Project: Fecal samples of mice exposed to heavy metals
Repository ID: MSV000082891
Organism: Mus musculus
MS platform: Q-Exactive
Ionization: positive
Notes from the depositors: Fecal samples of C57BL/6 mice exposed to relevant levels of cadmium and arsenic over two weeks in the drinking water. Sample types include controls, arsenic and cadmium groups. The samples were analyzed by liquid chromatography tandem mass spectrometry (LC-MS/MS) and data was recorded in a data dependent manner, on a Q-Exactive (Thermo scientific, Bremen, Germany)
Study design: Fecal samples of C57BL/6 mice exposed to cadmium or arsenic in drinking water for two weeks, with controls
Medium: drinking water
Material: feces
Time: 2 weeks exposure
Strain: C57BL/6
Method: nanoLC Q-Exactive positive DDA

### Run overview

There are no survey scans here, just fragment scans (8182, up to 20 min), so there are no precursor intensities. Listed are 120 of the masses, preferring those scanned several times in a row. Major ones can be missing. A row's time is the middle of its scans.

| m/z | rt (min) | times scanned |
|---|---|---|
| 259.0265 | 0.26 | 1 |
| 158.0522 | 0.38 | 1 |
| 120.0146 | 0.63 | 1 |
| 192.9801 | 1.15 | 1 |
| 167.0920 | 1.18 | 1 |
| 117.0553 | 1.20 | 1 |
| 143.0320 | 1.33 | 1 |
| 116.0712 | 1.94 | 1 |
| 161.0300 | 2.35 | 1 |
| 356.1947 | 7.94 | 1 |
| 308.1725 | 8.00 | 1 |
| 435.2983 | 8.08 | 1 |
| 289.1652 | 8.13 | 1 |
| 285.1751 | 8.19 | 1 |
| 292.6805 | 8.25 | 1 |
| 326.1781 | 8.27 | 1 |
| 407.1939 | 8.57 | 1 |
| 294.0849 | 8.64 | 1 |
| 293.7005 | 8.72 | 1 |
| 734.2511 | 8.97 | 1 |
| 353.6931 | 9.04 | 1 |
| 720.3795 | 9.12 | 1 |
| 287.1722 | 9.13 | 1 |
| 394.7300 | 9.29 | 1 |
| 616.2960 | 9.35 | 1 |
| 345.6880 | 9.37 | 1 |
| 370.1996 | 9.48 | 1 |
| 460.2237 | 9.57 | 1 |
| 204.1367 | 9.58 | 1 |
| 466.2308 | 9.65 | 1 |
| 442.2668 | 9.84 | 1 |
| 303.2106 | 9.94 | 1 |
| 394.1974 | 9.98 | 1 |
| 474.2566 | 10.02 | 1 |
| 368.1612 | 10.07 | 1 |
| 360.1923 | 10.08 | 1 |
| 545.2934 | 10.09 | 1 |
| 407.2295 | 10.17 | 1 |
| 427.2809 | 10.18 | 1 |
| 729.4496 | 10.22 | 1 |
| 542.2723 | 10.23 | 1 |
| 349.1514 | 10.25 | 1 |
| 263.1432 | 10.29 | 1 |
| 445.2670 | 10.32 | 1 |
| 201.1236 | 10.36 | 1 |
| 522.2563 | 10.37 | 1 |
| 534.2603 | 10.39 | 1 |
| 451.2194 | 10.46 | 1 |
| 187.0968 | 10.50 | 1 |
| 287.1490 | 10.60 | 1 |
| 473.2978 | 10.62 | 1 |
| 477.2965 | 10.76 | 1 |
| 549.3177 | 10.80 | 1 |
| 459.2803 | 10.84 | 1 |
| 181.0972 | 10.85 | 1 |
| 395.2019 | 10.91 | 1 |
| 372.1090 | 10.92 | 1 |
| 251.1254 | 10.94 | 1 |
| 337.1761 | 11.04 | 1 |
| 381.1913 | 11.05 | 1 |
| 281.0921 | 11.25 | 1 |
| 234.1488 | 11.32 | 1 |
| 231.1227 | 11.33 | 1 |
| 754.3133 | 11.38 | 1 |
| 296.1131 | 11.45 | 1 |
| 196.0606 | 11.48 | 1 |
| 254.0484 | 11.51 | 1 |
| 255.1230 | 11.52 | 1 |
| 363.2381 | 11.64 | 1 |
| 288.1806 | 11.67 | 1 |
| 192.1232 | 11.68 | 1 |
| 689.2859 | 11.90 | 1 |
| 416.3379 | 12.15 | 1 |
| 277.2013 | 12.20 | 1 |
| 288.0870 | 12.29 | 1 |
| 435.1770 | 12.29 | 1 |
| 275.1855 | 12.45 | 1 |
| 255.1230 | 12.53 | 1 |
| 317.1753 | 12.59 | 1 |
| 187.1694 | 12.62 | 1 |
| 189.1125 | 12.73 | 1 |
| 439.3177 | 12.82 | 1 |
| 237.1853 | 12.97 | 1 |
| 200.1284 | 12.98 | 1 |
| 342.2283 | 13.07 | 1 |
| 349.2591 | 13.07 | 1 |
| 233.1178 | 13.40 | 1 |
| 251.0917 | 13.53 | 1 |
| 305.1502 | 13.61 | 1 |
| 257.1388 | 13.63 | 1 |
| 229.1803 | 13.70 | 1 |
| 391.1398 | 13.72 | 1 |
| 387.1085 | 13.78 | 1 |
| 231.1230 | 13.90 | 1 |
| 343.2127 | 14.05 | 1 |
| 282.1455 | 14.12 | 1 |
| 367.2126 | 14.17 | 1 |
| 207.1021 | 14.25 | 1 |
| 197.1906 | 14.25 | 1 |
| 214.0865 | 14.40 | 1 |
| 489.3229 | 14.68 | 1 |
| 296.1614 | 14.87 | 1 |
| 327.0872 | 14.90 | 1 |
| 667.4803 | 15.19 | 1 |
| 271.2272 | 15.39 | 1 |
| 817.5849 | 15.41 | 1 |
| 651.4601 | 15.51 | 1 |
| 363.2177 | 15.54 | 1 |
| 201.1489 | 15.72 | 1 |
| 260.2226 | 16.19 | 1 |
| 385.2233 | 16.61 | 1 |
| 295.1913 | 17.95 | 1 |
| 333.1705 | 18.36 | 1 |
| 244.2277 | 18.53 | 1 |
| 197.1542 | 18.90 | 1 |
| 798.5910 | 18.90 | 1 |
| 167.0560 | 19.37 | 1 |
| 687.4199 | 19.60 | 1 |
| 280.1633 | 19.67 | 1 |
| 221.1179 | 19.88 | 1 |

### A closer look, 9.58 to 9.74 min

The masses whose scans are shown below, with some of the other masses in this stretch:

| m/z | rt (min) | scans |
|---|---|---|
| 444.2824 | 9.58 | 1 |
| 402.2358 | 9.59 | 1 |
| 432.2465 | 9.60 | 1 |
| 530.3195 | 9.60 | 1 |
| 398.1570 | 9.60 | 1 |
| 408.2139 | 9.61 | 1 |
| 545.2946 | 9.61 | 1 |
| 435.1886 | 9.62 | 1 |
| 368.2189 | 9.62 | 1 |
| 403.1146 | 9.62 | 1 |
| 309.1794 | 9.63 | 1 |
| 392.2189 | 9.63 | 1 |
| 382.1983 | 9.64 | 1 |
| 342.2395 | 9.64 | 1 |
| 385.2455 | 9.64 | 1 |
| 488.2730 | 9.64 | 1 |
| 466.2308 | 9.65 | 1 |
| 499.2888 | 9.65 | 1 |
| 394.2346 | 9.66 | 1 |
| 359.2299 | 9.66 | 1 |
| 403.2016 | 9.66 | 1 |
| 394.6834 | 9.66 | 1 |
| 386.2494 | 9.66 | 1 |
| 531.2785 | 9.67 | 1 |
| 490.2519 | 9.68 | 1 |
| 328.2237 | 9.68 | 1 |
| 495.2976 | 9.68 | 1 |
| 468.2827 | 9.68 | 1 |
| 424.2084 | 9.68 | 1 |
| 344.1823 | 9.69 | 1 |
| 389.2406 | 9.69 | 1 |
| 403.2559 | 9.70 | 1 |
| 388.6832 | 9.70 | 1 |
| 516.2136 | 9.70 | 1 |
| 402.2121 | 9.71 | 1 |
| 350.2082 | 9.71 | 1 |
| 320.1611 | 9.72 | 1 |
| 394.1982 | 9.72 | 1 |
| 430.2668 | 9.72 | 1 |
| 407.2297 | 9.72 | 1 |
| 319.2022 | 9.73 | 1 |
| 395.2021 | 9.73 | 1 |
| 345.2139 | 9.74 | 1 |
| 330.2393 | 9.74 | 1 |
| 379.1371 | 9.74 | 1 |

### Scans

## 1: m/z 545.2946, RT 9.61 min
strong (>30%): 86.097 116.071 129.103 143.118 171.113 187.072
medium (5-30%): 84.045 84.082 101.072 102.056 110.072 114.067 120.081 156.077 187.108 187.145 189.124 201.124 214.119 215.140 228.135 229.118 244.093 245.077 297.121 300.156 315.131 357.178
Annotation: Ion formula probably C23H41N6O9+. This ion alone may not settle the call.
Annotated peaks: 357.178 C15H25N4O6+ loss of C8H16N2O3 | 315.131 C12H19N4O6+ | 300.156 C13H22N3O5+ | 297.121 C12H17N4O5+ | 244.093 C9H14N3O5+ | 228.135 C10H18N3O3+ | 215.140 C10H19N2O3+ | 214.119 C9H16N3O3+ | 201.124 C9H17N2O3+ | 189.124 C8H17N2O3+ | 187.145 C9H19N2O2+ | 187.108 C8H15N2O3+ | 187.072 C7H11N2O4+ | 171.113 C8H15N2O2+ | 156.077 C6H10N3O2+ | 143.118 C7H15N2O+ | 129.103 C6H13N2O+ | 120.081 C8H10N+ | 116.071 C5H10NO2+ | 114.067 C4H8N3O+ | 110.072 C5H8N3+ | 102.056 C4H8NO2+ | 101.072 C4H9N2O+ | 86.097 C5H12N+ | 84.082 C5H10N+ | 84.045 C4H6NO+

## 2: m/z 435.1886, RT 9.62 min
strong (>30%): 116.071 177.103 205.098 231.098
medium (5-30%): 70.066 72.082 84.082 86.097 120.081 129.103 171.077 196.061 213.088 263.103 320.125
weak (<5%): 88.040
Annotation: C20H27N4O7+; most likely C20H26N4O7 as [M+H]+. No structure assigned. Likely class: Carboxylic acids and derivatives.
Candidates for C20H26N4O7 [M+H]+, with the chance of each: NCC(=O)NC(Cc1ccccc1)C(=O)NC(CC(=O)O)C(=O)N1CCCC1C(=O)O (in silico) (22%) | other (78%)
Annotated peaks: 320.125 C15H18N3O5+ loss of C5H9NO2 | 263.103 C13H15N2O4+ loss of C7H12N2O3 | 213.088 C9H13N2O4+ | 205.098 C11H13N2O2+ | 196.061 C9H10NO4+ | 177.103 C10H13N2O+ | 171.077 C7H11N2O3+ | 129.103 C6H13N2O+ | 120.081 C8H10N+ | 116.071 C5H10NO2+ | 88.040 C3H6NO2+ | 86.097 C5H12N+ | 84.082 C5H10N+ | 72.082 C4H10N+ | 70.066 C4H8N+

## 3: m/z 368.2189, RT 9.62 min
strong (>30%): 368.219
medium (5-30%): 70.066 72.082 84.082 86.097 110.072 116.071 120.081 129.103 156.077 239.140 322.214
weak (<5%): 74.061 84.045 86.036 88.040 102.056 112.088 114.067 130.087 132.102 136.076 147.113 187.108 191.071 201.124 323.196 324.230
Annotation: Ion formula probably C18H30N3O5+.
Annotated peaks: 368.219 C18H30N3O5+ (precursor) | 324.230 C17H30N3O3+ loss of CO2 | 322.214 C17H28N3O3+ loss of CH2O2 | 239.140 C12H19N2O3+ loss of C6H11NO2 | 201.124 C9H17N2O3+ loss of C9H13NO2 | 191.071 C11H11O3+ loss of C7H19N3O2 | 187.108 C8H15N2O3+ loss of C10H15NO2 | 156.077 C6H10N3O2+ | 147.113 C6H15N2O2+ | 136.076 C8H10NO+ | 132.102 C6H14NO2+ | 130.087 C6H12NO2+ | 129.103 C6H13N2O+ | 120.081 C8H10N+ | 116.071 C5H10NO2+ | 114.067 C4H8N3O+ | 112.088 C5H10N3+ | 110.072 C5H8N3+ | 102.056 C4H8NO2+ | 88.040 C3H6NO2+ | 86.097 C5H12N+ | 84.082 C5H10N+ | 84.045 C4H6NO+ | 74.061 C3H8NO+ | 72.082 C4H10N+ | 70.066 C4H8N+

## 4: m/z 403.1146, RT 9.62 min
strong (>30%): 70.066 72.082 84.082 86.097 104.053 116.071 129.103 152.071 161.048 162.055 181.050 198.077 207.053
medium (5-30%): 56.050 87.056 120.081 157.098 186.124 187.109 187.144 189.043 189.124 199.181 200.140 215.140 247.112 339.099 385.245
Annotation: Precursor loses CH2O2 + H2O to 339.099. By mass alone: 120.081 C8H10N+, 116.071 C5H10NO2+, 87.056 C3H7N2O+, 86.097 C5H12N+, 84.082 C5H10N+, 72.082 C4H10N+, 70.066 C4H8N+, 56.050 C3H6N+. No confident formula. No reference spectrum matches.

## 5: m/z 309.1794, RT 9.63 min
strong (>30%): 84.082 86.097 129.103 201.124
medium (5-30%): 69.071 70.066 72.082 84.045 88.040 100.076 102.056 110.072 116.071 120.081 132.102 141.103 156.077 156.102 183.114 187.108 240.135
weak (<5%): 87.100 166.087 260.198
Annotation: By mass alone: 120.081 C8H10N+, 116.071 C5H10NO2+, 110.072 C5H8N3+, 102.056 C4H8NO2+, 100.076 C5H10NO+, 88.040 C3H6NO2+, 86.097 C5H12N+, 84.082 C5H10N+, 84.045 C4H6NO+, 72.082 C4H10N+, 70.066 C4H8N+, 69.071 C5H9+. No confident formula. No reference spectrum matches.

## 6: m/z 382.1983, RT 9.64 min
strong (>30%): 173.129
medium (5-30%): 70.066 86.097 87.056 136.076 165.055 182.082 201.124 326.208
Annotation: C18H28N3O6+; most likely C18H27N3O6 as [M+H]+. No structure assigned. Likely class: Polypeptides.
Annotated peaks: 326.208 C16H28N3O4+ loss of C2O2 | 201.124 C9H17N2O3+ loss of C9H11NO3 | 182.082 C9H12NO3+ | 173.129 C8H17N2O2+ | 165.055 C9H9O3+ | 136.076 C8H10NO+ | 87.056 C3H7N2O+ | 86.097 C5H12N+ | 70.066 C4H8N+

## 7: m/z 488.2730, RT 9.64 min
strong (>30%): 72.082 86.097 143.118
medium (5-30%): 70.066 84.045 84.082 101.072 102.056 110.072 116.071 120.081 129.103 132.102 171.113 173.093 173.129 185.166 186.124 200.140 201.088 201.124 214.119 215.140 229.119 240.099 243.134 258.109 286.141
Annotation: C21H38N5O8+; most likely C21H37N5O8 as [M+H]+. No structure assigned.
Annotated peaks: 286.141 C12H20N3O5+ | 258.109 C10H16N3O5+ | 240.099 C10H14N3O4+ | 229.119 C10H17N2O4+ | 215.140 C10H19N2O3+ | 214.119 C9H16N3O3+ | 201.124 C9H17N2O3+ | 201.088 C8H13N2O4+ | 200.140 C9H18N3O2+ | 186.124 C8H16N3O2+ | 185.166 C10H21N2O+ | 173.129 C8H17N2O2+ | 173.093 C7H13N2O3+ | 171.113 C8H15N2O2+ | 143.118 C7H15N2O+ | 132.102 C6H14NO2+ | 129.103 C6H13N2O+ | 120.081 C8H10N+ | 116.071 C5H10NO2+ | 110.072 C5H8N3+ | 102.056 C4H8NO2+ | 101.072 C4H9N2O+ | 86.097 C5H12N+ | 84.082 C5H10N+ | 84.045 C4H6NO+ | 72.082 C4H10N+ | 70.066 C4H8N+

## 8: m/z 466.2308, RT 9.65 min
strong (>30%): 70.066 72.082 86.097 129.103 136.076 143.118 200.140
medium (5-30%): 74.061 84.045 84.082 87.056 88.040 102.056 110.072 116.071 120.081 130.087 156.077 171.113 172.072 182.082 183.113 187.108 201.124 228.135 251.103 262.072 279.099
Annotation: Ion formula probably C21H32N5O7+.
Annotated peaks: 279.099 C13H15N2O5+ loss of C8H17N3O2 | 262.072 C13H12NO5+ | 251.103 C12H15N2O4+ | 228.135 C10H18N3O3+ | 201.124 C9H17N2O3+ | 200.140 C9H18N3O2+ | 187.108 C8H15N2O3+ | 183.113 C9H15N2O2+ | 182.082 C9H12NO3+ | 172.072 C6H10N3O3+ | 171.113 C8H15N2O2+ | 156.077 C6H10N3O2+ | 143.118 C7H15N2O+ | 136.076 C8H10NO+ | 130.087 C6H12NO2+ | 129.103 C6H13N2O+ | 120.081 C8H10N+ | 116.071 C5H10NO2+ | 110.072 C5H8N3+ | 102.056 C4H8NO2+ | 88.040 C3H6NO2+ | 87.056 C3H7N2O+ | 86.097 C5H12N+ | 84.082 C5H10N+ | 84.045 C4H6NO+ | 74.061 C3H8NO+ | 72.082 C4H10N+ | 70.066 C4H8N+

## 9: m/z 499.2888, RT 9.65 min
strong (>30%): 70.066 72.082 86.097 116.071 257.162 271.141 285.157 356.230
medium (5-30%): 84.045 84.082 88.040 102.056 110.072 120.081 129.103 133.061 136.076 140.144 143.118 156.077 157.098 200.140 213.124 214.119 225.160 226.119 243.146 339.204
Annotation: C22H39N6O7+; most likely C22H38N6O7 as [M+H]+. No structure assigned.
Annotated peaks: 356.230 C16H30N5O4+ loss of C6H9NO3 | 339.204 C16H27N4O4+ loss of C6H12N2O3 | 285.157 C12H21N4O4+ | 271.141 C11H19N4O4+ | 257.162 C11H21N4O3+ | 243.146 C10H19N4O3+ | 226.119 C10H16N3O3+ | 225.160 C10H19N5O+• | 213.124 C10H17N2O3+ | 200.140 C9H18N3O2+ | 157.098 C7H13N2O2+ | 156.077 C6H10N3O2+ | 143.118 C7H15N2O+ | 140.144 C9H18N+ | 136.076 C8H10NO+ | 133.061 C4H9N2O3+ | 129.103 C6H13N2O+ | 120.081 C8H10N+ | 116.071 C5H10NO2+ | 110.072 C5H8N3+ | 102.056 C4H8NO2+ | 88.040 C3H6NO2+ | 86.097 C5H12N+ | 84.082 C5H10N+ | 84.045 C4H6NO+ | 72.082 C4H10N+ | 70.066 C4H8N+

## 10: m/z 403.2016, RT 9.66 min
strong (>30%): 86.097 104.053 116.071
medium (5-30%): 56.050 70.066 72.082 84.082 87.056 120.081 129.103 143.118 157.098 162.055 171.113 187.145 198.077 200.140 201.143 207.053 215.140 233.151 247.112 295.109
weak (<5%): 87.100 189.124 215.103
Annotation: C17H31N4O5S+; most likely C17H30N4O5S as [M+H]+. No structure assigned.
Annotated peaks: 295.109 C9H19N4O5S+ loss of C8H12 | 247.112 C10H19N2O3S+ loss of C7H12N2O2 | 233.151 C10H21N2O4+ loss of C7H10N2OS | 215.140 C10H19N2O3+ loss of C7H12N2O2S | 215.103 C9H15N2O4+ loss of C8H16N2OS | 207.053 C8H7N4O3+ | 200.140 C9H18N3O2+ | 198.077 C9H12NO4+ | 189.124 C8H17N2O3+ | 187.145 C9H19N2O2+ | 171.113 C8H15N2O2+ | 162.055 C9H8NO2+ | 157.098 C7H13N2O2+ | 143.118 C7H15N2O+ | 129.103 C6H13N2O+ | 120.081 C8H10N+ | 116.071 C5H10NO2+ | 104.053 C4H10NS+ | 87.056 C3H7N2O+ | 86.097 C5H12N+ | 84.082 C5H10N+ | 72.082 C4H10N+ | 70.066 C4H8N+ | 56.050 C3H6N+

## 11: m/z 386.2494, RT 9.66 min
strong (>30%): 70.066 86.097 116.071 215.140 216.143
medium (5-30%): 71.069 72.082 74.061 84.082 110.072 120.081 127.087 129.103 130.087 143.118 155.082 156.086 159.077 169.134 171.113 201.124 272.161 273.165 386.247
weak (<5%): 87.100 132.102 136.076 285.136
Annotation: C18H33N4O5+; most likely C18H32N4O5 as [M+H]+. No structure assigned. Likely class: Polypeptides. What was isolated is the M+1 isotope of that ion.

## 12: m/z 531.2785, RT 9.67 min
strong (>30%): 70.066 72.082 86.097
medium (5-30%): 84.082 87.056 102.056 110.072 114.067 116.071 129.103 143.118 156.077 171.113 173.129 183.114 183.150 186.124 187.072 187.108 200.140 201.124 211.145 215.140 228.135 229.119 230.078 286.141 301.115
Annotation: Ion formula probably C22H39N6O9+. This ion alone may not settle the call.
Annotated peaks: 301.115 C11H17N4O6+ | 286.141 C12H20N3O5+ | 230.078 C8H12N3O5+ | 229.119 C10H17N2O4+ | 228.135 C10H18N3O3+ | 215.140 C10H19N2O3+ | 211.145 C11H19N2O2+ | 201.124 C9H17N2O3+ | 200.140 C9H18N3O2+ | 187.108 C8H15N2O3+ | 187.072 C7H11N2O4+ | 186.124 C8H16N3O2+ | 183.150 C10H19N2O+ | 183.114 C9H15N2O2+ | 173.129 C8H17N2O2+ | 171.113 C8H15N2O2+ | 156.077 C6H10N3O2+ | 143.118 C7H15N2O+ | 129.103 C6H13N2O+ | 116.071 C5H10NO2+ | 114.067 C4H8N3O+ | 110.072 C5H8N3+ | 102.056 C4H8NO2+ | 87.056 C3H7N2O+ | 86.097 C5H12N+ | 84.082 C5H10N+ | 72.082 C4H10N+ | 70.066 C4H8N+

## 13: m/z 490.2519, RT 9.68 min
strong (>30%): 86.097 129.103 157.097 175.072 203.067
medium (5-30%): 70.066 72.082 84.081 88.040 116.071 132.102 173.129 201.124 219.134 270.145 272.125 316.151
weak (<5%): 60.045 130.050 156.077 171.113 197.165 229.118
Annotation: C20H36N5O9+; most likely C20H35N5O9 as [M+H]+. No structure assigned.
Annotated peaks: 316.151 C13H22N3O6+ loss of C7H14N2O3 | 272.125 C11H18N3O5+ | 270.145 C12H20N3O4+ | 219.134 C9H19N2O4+ | 203.067 C7H11N2O5+ | 201.124 C9H17N2O3+ | 197.165 C11H21N2O+ | 175.072 C6H11N2O4+ | 173.129 C8H17N2O2+ | 171.113 C8H15N2O2+ | 157.097 C7H13N2O2+ | 156.077 C6H10N3O2+ | 132.102 C6H14NO2+ | 130.050 C5H8NO3+ | 129.103 C6H13N2O+ | 116.071 C5H10NO2+ | 88.040 C3H6NO2+ | 86.097 C5H12N+ | 84.081 C5H10N+ | 72.082 C4H10N+ | 70.066 C4H8N+ | 60.045 C2H6NO+

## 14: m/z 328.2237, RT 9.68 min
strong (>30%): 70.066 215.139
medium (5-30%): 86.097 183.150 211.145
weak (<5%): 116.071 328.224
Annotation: C16H30N3O4+; most likely C16H29N3O4 as [M+H]+. No structure assigned.
Candidates for C16H29N3O4 [M+H]+, with the chance of each: Ile-Pro-Val, CCC(C)C(N)C(=O)N1CCCC1C(=O)NC(C(=O)O)C(C)C (28%) | Leu-Pro-Val, CC(C)CC(N)C(=O)N1CCCC1C(=O)NC(C(=O)O)C(C)C (10%) | CCC(C)C(NC(=O)C1CCCN1C(=O)C(N)C(C)C)C(=O)O (3%) | other (59%)
Annotated peaks: 328.224 C16H30N3O4+ (precursor) | 215.139 C10H19N2O3+ loss of C6H11NO | 211.145 C11H19N2O2+ loss of C5H11NO2 | 183.150 C10H19N2O+ loss of C6H11NO3 | 116.071 C5H10NO2+ | 86.097 C5H12N+ | 70.066 C4H8N+

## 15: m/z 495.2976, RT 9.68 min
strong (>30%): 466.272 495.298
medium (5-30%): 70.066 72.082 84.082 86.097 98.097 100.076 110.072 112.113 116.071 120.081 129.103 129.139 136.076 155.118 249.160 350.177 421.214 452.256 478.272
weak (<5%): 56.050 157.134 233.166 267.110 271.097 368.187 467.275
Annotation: C28H39N4O4+; most likely C28H38N4O4 as [M+H]+. No structure assigned.
Candidates for C28H38N4O4 [M+H]+, with the chance of each: O=C1CC2NCCCNCCCCN(CCCN1)C(=O)CCc1ccc(O)c(c1)Oc1ccc2cc1 (in silico) (11%) | O=C1CC(c2ccc(O)cc2)NCCCNCCCCN(C(=O)C=Cc2ccc(O)cc2)CCCN1 (4%) | O=C1CC2NCCCNCCCCN(CCCN1)C(=O)C(Cc1ccc(O)cc1)c1cc2ccc1O (in silico) (3%) | other (82%)
Annotated peaks: 495.298 C28H39N4O4+ (precursor) | 478.272 C28H36N3O4+ loss of NH3 | 466.272 C27H36N3O4+ loss of CH3N | 452.256 C26H34N3O4+ loss of C2H5N | 421.214 C25H29N2O4+ loss of C3H10N2 | 368.187 C22H26NO4+ loss of C6H13N3 | 350.177 C22H24NO3+ loss of C6H15N3O | 271.097 C16H15O4+ | 267.110 C11H15N4O4+ | 249.160 C14H21N2O2+ | 233.166 C14H21N2O+ | 157.134 C8H17N2O+ | 155.118 C8H15N2O+ | 136.076 C8H10NO+ | 129.139 C7H17N2+ | 129.103 C6H13N2O+ | 120.081 C8H10N+ | 116.071 C5H10NO2+ | 112.113 C7H14N+ | 110.072 C5H8N3+ | 100.076 C5H10NO+ | 98.097 C6H12N+ | 86.097 C5H12N+ | 84.082 C5H10N+ | 72.082 C4H10N+ | 70.066 C4H8N+ | 56.050 C3H6N+

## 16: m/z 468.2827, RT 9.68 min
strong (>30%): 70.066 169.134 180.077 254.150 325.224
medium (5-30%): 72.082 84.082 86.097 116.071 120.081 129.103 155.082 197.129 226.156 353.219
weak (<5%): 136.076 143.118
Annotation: C22H38N5O6+; most likely C22H37N5O6 as [M+H]+. No structure assigned. Likely class: Polypeptides.
Annotated peaks: 353.219 C17H29N4O4+ loss of C5H9NO2 | 325.224 C16H29N4O3+ loss of C6H9NO3 | 254.150 C12H20N3O3+ | 226.156 C11H20N3O2+ | 197.129 C10H17N2O2+ | 180.077 C8H10N3O2+ | 169.134 C9H17N2O+ | 155.082 C7H11N2O2+ | 143.118 C7H15N2O+ | 136.076 C8H10NO+ | 129.103 C6H13N2O+ | 120.081 C8H10N+ | 116.071 C5H10NO2+ | 86.097 C5H12N+ | 84.082 C5H10N+ | 72.082 C4H10N+ | 70.066 C4H8N+

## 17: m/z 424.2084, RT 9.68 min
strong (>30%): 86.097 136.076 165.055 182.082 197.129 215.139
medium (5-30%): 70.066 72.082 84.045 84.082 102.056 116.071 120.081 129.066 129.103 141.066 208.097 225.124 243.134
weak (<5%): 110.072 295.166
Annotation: [M+H]+ of C20H29N3O7; a weak lead is Glu-Leu-Tyr, CC(C)CC(NC(=O)C(N)CCC(=O)O)C(=O)NC(Cc1ccc(O)cc1)C(=O)O or something close to it. Likely class: Polypeptides.
Annotated peaks: 295.166 C15H23N2O4+ loss of C5H7NO3 | 243.134 C11H19N2O4+ loss of C9H11NO3 | 225.124 C11H17N2O3+ loss of C9H13NO4 | 215.139 C10H19N2O3+ | 208.097 C11H14NO3+ | 197.129 C10H17N2O2+ | 182.082 C9H12NO3+ | 165.055 C9H9O3+ | 141.066 C6H9N2O2+ | 136.076 C8H10NO+ | 129.103 C6H13N2O+ | 129.066 C5H9N2O2+ | 120.081 C8H10N+ | 116.071 C5H10NO2+ | 110.072 C5H8N3+ | 102.056 C4H8NO2+ | 86.097 C5H12N+ | 84.082 C5H10N+ | 84.045 C4H6NO+ | 72.082 C4H10N+ | 70.066 C4H8N+

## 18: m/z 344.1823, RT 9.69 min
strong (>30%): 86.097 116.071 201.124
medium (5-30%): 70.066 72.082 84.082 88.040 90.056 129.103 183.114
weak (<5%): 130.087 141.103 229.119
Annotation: [M+H]+ of C15H25N3O6; a weak lead is Asp-Ile-Pro, CCC(C)C(NC(=O)C(N)CC(=O)O)C(=O)N1CCCC1C(=O)O or something close to it. Likely class: Carboxylic acids and derivatives.
Annotated peaks: 229.119 C10H17N2O4+ loss of C5H9NO2 | 201.124 C9H17N2O3+ loss of C6H9NO3 | 183.114 C9H15N2O2+ loss of C6H11NO4 | 141.103 C7H13N2O+ | 130.087 C6H12NO2+ | 129.103 C6H13N2O+ | 116.071 C5H10NO2+ | 90.056 C3H8NO2+ | 88.040 C3H6NO2+ | 86.097 C5H12N+ | 84.082 C5H10N+ | 72.082 C4H10N+ | 70.066 C4H8N+

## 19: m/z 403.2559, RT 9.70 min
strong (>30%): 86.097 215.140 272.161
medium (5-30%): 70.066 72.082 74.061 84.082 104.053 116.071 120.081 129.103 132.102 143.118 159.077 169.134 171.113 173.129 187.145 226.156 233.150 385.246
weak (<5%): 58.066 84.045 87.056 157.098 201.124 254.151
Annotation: C18H35N4O6+; most likely C18H34N4O6 as [M+H]+. No structure assigned. Likely class: Polypeptides.
Annotated peaks: 385.246 C18H33N4O5+ loss of H2O | 272.161 C12H22N3O4+ loss of C6H13NO2 | 254.151 C12H20N3O3+ loss of C6H15NO3 | 233.150 C10H21N2O4+ loss of C8H14N2O2 | 226.156 C11H20N3O2+ loss of C7H15NO4 | 215.140 C10H19N2O3+ loss of C8H16N2O3 | 201.124 C9H17N2O3+ | 187.145 C9H19N2O2+ | 173.129 C8H17N2O2+ | 171.113 C8H15N2O2+ | 169.134 C9H17N2O+ | 159.077 C6H11N2O3+ | 157.098 C7H13N2O2+ | 143.118 C7H15N2O+ | 132.102 C6H14NO2+ | 129.103 C6H13N2O+ | 120.081 C8H10N+ | 116.071 C5H10NO2+ | 87.056 C3H7N2O+ | 86.097 C5H12N+ | 84.082 C5H10N+ | 84.045 C4H6NO+ | 74.061 C3H8NO+ | 72.082 C4H10N+ | 70.066 C4H8N+ | 58.066 C3H8N+

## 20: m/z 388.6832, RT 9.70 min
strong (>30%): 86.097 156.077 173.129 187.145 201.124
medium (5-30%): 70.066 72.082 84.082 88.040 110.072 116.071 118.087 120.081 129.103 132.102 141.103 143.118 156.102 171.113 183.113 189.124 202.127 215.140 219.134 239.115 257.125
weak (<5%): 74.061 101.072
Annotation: By mass alone: 156.077 C6H10N3O2+, 120.081 C8H10N+, 118.087 C5H12NO2+, 116.071 C5H10NO2+, 110.072 C5H8N3+, 88.040 C3H6NO2+, 86.097 C5H12N+, 84.082 C5H10N+, 72.082 C4H10N+, 70.066 C4H8N+. No confident formula. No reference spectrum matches.

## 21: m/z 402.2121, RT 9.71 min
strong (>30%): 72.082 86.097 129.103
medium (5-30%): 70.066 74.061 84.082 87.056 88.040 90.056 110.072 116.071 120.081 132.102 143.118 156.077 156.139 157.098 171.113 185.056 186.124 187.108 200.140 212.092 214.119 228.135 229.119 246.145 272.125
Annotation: By mass alone: 156.077 C6H10N3O2+, 120.081 C8H10N+, 116.071 C5H10NO2+, 110.072 C5H8N3+, 90.056 C3H8NO2+, 88.040 C3H6NO2+, 87.056 C3H7N2O+, 86.097 C5H12N+, 84.082 C5H10N+, 74.061 C3H8NO+, 72.082 C4H10N+, 70.066 C4H8N+. No confident formula. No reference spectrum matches.

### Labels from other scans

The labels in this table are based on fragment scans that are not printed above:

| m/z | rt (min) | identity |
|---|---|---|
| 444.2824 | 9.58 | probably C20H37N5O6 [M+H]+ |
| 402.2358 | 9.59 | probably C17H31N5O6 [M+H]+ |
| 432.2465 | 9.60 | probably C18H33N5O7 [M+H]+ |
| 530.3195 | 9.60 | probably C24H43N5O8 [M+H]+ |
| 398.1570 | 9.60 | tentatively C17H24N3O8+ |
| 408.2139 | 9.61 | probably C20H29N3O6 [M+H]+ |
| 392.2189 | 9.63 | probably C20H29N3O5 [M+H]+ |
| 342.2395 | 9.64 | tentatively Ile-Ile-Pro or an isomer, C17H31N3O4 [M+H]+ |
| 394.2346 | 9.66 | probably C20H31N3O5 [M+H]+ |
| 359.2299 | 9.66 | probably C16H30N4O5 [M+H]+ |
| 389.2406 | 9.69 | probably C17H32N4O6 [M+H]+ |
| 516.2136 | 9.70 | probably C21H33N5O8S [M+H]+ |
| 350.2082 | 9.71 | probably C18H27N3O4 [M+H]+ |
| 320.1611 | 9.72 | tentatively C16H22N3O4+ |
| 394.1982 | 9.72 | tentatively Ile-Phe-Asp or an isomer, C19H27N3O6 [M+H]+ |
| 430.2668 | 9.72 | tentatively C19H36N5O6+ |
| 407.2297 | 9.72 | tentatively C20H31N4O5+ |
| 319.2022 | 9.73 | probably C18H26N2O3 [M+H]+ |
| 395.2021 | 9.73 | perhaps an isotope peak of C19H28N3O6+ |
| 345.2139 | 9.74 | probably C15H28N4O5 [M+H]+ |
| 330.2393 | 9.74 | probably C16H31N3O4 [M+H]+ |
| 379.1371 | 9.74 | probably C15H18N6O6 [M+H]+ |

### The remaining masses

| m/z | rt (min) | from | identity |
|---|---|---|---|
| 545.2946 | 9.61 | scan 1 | tentatively C23H41N6O9+ |
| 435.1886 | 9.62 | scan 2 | probably C20H26N4O7 [M+H]+ |
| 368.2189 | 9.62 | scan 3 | tentatively C18H30N3O5+ |
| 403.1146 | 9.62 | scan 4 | unassigned |
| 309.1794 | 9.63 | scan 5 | unassigned |
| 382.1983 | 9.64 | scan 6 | probably C18H27N3O6 [M+H]+ |
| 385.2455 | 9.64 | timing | probably [M+H-H2O]+ of the molecule that gives 403.2559 (C18H34N4O6) |
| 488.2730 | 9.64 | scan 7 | probably C21H37N5O8 [M+H]+ |
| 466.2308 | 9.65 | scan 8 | tentatively C21H32N5O7+ |
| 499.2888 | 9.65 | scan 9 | probably C22H38N6O7 [M+H]+ |
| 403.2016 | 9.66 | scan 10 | probably C17H30N4O5S [M+H]+ |
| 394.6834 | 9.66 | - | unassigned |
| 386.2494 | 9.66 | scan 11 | perhaps an isotope peak of C18H33N4O5+ |
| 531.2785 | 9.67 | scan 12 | tentatively C22H39N6O9+ |
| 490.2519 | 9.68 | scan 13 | probably C20H35N5O9 [M+H]+ |
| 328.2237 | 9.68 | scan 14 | probably C16H29N3O4 [M+H]+ |
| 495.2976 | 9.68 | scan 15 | probably C28H38N4O4 [M+H]+ |
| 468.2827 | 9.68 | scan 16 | probably C22H37N5O6 [M+H]+ |
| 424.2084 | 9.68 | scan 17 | tentatively Glu-Leu-Tyr or an isomer, C20H29N3O7 [M+H]+ |
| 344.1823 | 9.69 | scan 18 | tentatively Asp-Ile-Pro or an isomer, C15H25N3O6 [M+H]+ |
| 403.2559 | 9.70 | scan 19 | probably C18H34N4O6 [M+H]+ |
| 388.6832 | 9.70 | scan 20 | unassigned |
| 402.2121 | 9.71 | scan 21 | unassigned |

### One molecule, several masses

- At 9.70 min, 2 masses probably come from one molecule, C18H34N4O6: 403.2559 [M+H]+ and 385.2455 [M+H-H2O]+.